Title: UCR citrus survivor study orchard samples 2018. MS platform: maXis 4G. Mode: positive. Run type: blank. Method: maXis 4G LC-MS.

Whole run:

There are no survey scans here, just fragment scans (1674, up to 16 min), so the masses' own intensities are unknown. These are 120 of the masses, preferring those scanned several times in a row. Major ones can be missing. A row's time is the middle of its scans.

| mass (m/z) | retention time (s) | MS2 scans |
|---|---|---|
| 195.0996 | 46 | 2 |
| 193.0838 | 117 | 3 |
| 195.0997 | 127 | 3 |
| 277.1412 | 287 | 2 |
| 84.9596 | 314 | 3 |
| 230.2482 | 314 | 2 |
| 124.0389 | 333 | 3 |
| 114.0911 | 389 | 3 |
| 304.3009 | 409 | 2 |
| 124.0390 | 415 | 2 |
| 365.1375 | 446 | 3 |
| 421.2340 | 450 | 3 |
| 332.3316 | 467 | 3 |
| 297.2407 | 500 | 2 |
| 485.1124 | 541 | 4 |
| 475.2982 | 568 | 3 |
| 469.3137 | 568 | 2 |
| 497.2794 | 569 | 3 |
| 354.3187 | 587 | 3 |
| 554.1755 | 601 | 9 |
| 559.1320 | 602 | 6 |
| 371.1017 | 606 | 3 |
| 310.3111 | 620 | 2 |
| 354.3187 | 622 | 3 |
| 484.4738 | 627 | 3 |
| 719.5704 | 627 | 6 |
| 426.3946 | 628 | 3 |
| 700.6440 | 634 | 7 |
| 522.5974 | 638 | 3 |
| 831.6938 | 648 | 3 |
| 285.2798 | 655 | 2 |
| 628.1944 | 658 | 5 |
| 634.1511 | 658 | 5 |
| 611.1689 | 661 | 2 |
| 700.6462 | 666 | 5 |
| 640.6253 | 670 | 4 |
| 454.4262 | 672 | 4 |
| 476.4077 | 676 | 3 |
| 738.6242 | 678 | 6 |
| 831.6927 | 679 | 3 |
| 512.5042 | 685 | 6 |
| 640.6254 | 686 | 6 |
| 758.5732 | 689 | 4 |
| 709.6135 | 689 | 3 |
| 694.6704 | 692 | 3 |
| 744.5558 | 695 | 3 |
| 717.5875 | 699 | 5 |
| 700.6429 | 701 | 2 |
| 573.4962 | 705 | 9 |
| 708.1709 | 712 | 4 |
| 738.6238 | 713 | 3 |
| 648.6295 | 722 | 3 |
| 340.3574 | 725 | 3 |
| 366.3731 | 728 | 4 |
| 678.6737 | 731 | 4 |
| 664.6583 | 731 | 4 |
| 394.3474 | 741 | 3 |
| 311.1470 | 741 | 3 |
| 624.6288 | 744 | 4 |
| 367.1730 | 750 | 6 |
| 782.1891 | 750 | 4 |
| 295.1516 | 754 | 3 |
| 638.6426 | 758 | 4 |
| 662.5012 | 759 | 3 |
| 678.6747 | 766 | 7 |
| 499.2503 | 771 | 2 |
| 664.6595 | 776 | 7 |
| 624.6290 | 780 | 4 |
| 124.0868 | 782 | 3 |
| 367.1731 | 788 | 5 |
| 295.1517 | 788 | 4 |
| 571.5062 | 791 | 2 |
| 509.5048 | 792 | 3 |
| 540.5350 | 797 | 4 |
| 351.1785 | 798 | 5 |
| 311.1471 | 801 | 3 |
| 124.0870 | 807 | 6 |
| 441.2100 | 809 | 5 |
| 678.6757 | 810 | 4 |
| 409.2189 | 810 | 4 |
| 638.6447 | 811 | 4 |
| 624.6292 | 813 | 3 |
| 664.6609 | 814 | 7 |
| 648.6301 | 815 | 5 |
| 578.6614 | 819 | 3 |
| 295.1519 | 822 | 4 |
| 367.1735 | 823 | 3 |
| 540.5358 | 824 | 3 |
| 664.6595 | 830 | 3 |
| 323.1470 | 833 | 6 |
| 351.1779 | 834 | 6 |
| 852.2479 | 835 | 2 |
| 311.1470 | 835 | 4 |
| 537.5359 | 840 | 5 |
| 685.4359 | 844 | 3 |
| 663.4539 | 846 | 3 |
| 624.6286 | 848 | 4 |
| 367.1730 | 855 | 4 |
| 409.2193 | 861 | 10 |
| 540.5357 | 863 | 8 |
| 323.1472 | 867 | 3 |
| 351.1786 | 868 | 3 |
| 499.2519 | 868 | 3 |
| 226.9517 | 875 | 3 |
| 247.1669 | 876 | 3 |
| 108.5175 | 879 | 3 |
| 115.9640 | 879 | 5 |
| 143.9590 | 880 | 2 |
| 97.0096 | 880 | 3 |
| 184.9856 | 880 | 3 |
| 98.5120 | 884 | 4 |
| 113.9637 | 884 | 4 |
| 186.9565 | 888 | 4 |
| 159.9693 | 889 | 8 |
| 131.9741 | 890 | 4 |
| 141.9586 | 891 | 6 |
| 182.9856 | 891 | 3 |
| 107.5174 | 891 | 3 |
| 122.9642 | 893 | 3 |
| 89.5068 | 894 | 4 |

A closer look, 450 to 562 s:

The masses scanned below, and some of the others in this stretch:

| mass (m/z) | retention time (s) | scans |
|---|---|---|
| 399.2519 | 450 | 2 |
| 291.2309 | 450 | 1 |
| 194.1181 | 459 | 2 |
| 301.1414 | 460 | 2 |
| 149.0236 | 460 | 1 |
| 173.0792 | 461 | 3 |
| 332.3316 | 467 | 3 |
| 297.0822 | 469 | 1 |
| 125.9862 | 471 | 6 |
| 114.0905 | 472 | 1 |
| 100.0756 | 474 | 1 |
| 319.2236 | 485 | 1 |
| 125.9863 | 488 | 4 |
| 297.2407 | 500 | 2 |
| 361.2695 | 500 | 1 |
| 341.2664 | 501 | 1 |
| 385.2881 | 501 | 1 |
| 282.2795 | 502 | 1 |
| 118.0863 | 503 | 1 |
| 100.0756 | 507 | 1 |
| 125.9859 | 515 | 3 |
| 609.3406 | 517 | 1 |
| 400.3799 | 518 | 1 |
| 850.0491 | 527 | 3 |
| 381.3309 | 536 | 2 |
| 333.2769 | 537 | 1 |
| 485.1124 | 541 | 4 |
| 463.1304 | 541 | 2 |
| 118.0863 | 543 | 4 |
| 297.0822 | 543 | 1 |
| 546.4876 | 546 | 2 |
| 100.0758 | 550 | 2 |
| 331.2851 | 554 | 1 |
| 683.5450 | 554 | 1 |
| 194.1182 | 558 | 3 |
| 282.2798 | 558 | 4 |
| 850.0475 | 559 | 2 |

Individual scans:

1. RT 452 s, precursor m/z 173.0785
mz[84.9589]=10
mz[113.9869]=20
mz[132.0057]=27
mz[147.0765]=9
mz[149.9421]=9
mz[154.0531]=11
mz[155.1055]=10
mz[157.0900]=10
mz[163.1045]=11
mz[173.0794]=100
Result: Formula: undetermined. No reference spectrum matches.

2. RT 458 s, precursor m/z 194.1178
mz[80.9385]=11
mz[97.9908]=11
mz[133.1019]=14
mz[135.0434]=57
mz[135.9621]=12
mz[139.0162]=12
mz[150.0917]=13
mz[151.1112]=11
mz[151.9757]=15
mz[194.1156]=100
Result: Mass differences fit HNCO to 151.1112, C3H9N to 135.0434. Low-mass fragments fit 150.0917 C9H12NO+, 133.1019 C10H13+. Ranked ion formulas (unconfirmed): C11H16NO2+ 0.40. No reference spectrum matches.

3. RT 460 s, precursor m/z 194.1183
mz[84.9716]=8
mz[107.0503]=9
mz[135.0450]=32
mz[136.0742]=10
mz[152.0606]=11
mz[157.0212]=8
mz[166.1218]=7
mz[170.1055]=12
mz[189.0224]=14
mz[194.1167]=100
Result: Best ion formula, uncertain: C11H16NO2+. This scan alone may not settle the call.

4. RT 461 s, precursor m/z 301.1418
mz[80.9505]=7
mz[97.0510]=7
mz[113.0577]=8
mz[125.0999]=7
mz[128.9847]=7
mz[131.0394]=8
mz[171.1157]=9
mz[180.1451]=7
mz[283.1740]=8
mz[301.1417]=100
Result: Best ion formula, uncertain: C16H22NaO4+. This scan alone may not settle the call.

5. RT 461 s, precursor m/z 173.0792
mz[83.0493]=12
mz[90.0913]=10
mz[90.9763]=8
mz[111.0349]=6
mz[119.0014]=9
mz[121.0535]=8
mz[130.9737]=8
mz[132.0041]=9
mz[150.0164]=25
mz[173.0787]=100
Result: Low-mass fragments fit 83.0493 C5H7O+. Formula: undetermined. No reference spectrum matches.

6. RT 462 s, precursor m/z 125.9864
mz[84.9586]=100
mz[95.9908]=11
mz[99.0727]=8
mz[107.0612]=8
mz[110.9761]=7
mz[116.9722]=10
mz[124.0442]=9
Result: Reads as inorganic or metal-containing ion. This scan alone may not settle the call. (p = 0.78)

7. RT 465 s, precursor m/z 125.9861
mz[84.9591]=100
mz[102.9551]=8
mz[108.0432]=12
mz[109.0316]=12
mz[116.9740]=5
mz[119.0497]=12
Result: Likely calcium adduct ion: CaC3H4NO2+. (p = 0.65)

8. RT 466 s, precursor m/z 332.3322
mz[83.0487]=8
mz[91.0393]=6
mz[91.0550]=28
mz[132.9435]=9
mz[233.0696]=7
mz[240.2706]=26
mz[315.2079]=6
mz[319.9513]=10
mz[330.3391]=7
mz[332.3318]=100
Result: [M]+ of C23H42N: Benzyl-dimethyl-tetradecylammonium, CCCCCCCCCCCCCC[N+](C)(C)Cc1ccccc1, or an isomer much like it.

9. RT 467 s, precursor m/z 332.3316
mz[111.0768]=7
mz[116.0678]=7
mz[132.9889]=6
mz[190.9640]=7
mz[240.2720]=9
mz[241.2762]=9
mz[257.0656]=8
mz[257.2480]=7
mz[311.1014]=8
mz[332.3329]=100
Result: Best ion formula, uncertain: C23H42N+.

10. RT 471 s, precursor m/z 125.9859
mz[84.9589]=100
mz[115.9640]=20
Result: Reads as inorganic or metal-containing ion. (p = 0.80)

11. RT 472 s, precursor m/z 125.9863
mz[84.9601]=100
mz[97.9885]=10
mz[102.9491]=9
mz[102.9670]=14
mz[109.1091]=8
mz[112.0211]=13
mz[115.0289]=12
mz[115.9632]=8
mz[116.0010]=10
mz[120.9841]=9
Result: Reads as inorganic or metal-containing ion. (p = 0.80)

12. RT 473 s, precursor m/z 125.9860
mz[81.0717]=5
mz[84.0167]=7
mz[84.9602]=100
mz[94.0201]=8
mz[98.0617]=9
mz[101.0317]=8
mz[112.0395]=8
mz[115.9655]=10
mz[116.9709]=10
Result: Reads as inorganic or metal-containing ion. (p = 0.80)

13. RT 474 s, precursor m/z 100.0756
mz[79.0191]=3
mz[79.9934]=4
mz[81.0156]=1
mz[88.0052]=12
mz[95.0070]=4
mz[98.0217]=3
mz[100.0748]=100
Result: Best ion formula, uncertain: C5H10NO+.

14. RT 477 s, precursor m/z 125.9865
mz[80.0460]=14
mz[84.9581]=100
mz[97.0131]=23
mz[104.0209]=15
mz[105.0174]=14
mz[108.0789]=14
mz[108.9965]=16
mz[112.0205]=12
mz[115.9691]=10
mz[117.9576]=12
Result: Reads as inorganic or metal-containing ion. This scan alone may not settle the call. (p = 0.69)

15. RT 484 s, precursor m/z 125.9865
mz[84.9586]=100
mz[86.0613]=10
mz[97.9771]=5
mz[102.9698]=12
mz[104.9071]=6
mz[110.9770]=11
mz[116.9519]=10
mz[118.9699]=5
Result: Reads as inorganic or metal-containing ion. (p = 0.80)

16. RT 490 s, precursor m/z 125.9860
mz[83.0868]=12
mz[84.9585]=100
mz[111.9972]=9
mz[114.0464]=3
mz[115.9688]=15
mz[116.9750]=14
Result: Reads as inorganic or metal-containing ion. (p = 0.80)

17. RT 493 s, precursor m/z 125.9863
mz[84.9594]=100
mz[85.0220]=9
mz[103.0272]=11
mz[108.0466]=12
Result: Reads as inorganic or metal-containing ion. This scan alone may not settle the call. (p = 0.78)

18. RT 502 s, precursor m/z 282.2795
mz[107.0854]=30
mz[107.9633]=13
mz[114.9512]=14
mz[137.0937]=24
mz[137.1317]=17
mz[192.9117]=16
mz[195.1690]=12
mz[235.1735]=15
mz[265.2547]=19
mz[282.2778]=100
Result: Best ion formula, uncertain: C18H36NO+.

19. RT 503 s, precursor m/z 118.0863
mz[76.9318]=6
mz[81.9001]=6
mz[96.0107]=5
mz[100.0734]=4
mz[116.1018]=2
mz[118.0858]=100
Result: Best ion formula, uncertain: C5H12NO2+.

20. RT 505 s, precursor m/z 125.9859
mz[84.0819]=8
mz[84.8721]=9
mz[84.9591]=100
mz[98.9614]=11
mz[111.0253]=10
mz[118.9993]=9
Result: Reads as inorganic or metal-containing ion. (p = 0.65)

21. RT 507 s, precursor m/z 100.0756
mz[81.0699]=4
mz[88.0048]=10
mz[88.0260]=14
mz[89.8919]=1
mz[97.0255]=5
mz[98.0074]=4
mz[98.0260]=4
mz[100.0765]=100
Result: Best ion formula, uncertain: C5H10NO+.

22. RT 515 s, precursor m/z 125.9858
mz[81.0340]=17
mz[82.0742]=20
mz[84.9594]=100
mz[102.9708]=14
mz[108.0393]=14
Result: Likely calcium adduct ion: CaC3H4NO2+. This scan alone may not settle the call. (p = 0.70)

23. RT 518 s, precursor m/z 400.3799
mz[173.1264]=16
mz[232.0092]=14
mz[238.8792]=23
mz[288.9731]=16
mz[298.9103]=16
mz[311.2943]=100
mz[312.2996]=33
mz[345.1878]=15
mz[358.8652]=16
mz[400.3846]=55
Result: Formula: undetermined. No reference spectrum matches.

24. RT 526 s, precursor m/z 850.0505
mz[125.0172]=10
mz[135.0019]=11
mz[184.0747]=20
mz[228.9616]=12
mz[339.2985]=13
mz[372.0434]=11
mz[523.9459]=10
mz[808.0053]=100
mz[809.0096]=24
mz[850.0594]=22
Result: Mass differences fit C3H6 to 808.0053. Formula: undetermined. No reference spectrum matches.

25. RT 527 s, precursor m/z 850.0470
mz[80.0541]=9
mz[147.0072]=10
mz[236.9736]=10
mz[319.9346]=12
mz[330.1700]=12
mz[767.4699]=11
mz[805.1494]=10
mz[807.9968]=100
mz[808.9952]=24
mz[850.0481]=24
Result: Mass differences fit C3H6 to 807.9968. Formula: undetermined. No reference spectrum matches.

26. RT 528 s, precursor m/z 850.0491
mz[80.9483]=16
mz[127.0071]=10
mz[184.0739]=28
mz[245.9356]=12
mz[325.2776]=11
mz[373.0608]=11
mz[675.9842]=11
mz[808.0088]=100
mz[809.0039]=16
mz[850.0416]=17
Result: Formula: undetermined. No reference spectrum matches.

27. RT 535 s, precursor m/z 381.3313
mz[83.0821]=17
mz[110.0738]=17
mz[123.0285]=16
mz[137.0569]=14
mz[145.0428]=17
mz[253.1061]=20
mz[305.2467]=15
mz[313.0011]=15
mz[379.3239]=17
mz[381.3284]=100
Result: Formula: undetermined. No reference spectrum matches.

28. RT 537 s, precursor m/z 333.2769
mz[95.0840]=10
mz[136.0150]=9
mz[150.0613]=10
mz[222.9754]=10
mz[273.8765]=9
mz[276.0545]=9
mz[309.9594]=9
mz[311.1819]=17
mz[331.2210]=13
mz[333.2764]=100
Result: Formula: undetermined. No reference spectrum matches.

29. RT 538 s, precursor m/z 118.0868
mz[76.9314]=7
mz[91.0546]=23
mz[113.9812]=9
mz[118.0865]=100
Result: Best ion formula, uncertain: C5H12NO2+. This scan alone may not settle the call.

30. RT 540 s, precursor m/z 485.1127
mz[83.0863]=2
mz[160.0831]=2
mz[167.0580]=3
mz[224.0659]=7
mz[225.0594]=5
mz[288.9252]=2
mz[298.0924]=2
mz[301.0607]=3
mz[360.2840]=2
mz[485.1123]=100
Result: Best ion formula, uncertain: C23H21F3N2NaO3S+. Another ion of the same compound would help confirm this. (p = 0.78).
Annotated peaks: 485.1123 C23H21F3N2NaO3S+ precursor | 224.0659 C10H10F3NNa+ | 83.0863 C6H11+

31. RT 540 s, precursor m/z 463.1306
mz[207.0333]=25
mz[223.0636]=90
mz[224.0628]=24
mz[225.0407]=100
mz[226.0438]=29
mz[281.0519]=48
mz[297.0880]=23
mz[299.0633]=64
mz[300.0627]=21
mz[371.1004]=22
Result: Formula: undetermined. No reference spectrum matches.

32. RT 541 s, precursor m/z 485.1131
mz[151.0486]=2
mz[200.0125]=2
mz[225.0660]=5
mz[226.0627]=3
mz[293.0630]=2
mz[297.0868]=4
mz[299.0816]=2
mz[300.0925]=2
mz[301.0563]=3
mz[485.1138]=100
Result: Best ion formula, uncertain: C23H21F3N2NaO3S+. Another ion of the same compound would help confirm this. (p = 0.79)

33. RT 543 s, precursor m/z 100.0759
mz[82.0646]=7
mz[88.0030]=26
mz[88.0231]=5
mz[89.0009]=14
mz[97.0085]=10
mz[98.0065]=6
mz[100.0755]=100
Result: Mass differences fit H2O to 82.0646. Low-mass fragments fit 82.0646 C5H8N+. Formula: undetermined. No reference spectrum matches.

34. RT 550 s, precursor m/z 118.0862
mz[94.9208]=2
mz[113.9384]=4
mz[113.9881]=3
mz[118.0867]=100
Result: Best ion formula, uncertain: C5H12NO2+.

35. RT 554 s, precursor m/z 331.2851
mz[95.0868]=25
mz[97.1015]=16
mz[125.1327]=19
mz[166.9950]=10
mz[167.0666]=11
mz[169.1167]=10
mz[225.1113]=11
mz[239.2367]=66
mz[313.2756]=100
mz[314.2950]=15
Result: Composition C19H39O4+; not identified further.

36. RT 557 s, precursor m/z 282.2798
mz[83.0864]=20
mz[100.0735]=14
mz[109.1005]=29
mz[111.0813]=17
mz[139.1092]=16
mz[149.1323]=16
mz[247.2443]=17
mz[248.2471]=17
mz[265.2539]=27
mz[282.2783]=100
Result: Likely the lipid FA 18:1 amide (C18H35NO, [M+H]+).

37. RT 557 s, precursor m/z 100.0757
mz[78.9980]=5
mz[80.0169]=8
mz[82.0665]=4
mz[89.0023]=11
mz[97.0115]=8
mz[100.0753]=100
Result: Best ion formula, uncertain: C5H10NO+. Possibly formed in the source.

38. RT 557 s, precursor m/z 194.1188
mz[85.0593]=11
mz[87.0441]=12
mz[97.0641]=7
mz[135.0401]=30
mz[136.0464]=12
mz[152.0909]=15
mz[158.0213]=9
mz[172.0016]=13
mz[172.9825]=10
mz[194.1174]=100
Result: Best ion formula, uncertain: C11H16NO2+. This scan alone may not settle the call.

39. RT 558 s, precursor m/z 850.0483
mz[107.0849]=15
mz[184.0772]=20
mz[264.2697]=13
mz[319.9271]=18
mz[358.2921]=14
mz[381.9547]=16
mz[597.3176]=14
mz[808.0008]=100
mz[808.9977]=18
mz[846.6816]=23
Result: Mass differences fit C3H6 to 808.0008. Low-mass fragments fit 107.0849 C8H11+. Formula: undetermined. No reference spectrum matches.

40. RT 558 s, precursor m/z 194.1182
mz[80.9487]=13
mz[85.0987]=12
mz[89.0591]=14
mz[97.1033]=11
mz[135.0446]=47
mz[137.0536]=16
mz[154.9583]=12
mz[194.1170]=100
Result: Best ion formula, uncertain: C11H16NO2+. This scan alone may not settle the call.

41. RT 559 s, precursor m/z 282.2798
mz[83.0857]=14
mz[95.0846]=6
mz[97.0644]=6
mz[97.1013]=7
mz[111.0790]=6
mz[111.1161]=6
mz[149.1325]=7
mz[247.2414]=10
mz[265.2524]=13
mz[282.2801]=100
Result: Likely formula C18H35NO ([M+H]+, ion C18H36NO+). (p = 0.79).
Annotated peaks: 282.2801 C18H36NO+ precursor | 265.2524 C18H33O+ (NH3 lost) | 247.2414 C18H31+ (H2O + NH3 lost) | 149.1325 C11H17+ | 111.1161 C8H15+ | 97.1013 C7H13+ | 97.0644 C6H9O+ | 95.0846 C7H11+ | 83.0857 C6H11+

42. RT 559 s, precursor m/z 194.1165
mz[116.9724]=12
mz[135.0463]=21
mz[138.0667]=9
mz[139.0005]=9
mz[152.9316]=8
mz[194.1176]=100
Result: Best ion formula, uncertain: C11H16NO2+. This scan alone may not settle the call.

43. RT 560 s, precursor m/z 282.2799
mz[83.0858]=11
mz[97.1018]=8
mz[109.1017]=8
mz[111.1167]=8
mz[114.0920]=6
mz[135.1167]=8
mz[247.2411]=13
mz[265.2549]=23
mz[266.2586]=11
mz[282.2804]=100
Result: Composition C18H36NO+; not identified further. (p = 1.00).
Annotated peaks: 282.2804 C18H36NO+ precursor | 247.2411 C18H31+ (H2O + NH3 lost) | 135.1167 C10H15+ | 114.0920 C6H12NO+ | 111.1167 C8H15+ | 109.1017 C8H13+ | 97.1018 C7H13+ | 83.0858 C6H11+

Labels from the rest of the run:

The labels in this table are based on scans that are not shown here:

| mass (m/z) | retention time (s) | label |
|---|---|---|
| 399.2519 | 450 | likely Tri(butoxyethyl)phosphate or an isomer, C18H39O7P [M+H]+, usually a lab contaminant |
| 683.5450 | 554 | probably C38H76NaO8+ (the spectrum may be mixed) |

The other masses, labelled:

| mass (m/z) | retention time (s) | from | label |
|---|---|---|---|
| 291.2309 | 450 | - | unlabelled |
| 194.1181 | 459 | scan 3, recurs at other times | tentatively C11H16NO2+ (perhaps background, or a peak's tail) |
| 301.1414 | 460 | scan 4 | tentatively C16H22NaO4+ |
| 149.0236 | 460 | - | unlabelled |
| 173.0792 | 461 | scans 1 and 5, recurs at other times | unlabelled (perhaps background, or a peak's tail) |
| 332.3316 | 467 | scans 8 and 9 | likely Benzyl-dimethyl-tetradecylammonium or an isomer, C23H42N [M]+, usually a lab contaminant |
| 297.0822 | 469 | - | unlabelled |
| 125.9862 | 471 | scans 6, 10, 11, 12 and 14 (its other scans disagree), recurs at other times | probably an inorganic or metal-containing ion (perhaps background, or a peak's tail) |
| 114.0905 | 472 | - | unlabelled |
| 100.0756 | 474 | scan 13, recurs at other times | tentatively C5H10NO+ (perhaps background, or a peak's tail) |
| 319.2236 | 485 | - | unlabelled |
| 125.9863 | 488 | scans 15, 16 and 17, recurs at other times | probably an inorganic or metal-containing ion (perhaps background, or a peak's tail) |
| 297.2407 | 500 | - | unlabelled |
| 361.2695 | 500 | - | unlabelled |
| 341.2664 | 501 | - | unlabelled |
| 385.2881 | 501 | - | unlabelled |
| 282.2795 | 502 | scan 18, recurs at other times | tentatively C18H36NO+ (perhaps background, or a peak's tail) |
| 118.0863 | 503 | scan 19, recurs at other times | tentatively C5H12NO2+ (perhaps background, or a peak's tail) |
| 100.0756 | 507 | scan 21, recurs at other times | tentatively C5H10NO+ (perhaps background, or a peak's tail) |
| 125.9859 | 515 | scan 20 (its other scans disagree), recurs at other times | probably an inorganic or metal-containing ion (perhaps background, or a peak's tail) |
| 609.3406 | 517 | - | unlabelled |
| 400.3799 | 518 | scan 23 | unlabelled |
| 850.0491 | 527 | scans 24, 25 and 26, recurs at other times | unlabelled (perhaps background, or a peak's tail) |
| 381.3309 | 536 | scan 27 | unlabelled |
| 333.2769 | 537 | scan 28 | unlabelled |
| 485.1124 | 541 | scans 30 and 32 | tentatively C23H21F3N2NaO3S+ |
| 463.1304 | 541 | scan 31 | unlabelled |
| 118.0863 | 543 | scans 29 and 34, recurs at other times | tentatively C5H12NO2+ (perhaps background, or a peak's tail) |
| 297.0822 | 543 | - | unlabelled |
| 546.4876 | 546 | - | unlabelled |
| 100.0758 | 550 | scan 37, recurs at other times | tentatively C5H10NO+ (perhaps background, or a peak's tail) |
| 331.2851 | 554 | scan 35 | probably C19H39O4+ |
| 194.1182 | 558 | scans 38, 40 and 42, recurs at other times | tentatively C11H16NO2+ (perhaps background, or a peak's tail) |
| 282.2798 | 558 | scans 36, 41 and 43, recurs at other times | likely FA 18:1 amide, C18H35NO [M+H]+, usually a lab contaminant (perhaps background, or a peak's tail) |
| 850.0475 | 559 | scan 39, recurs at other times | unlabelled (perhaps background, or a peak's tail) |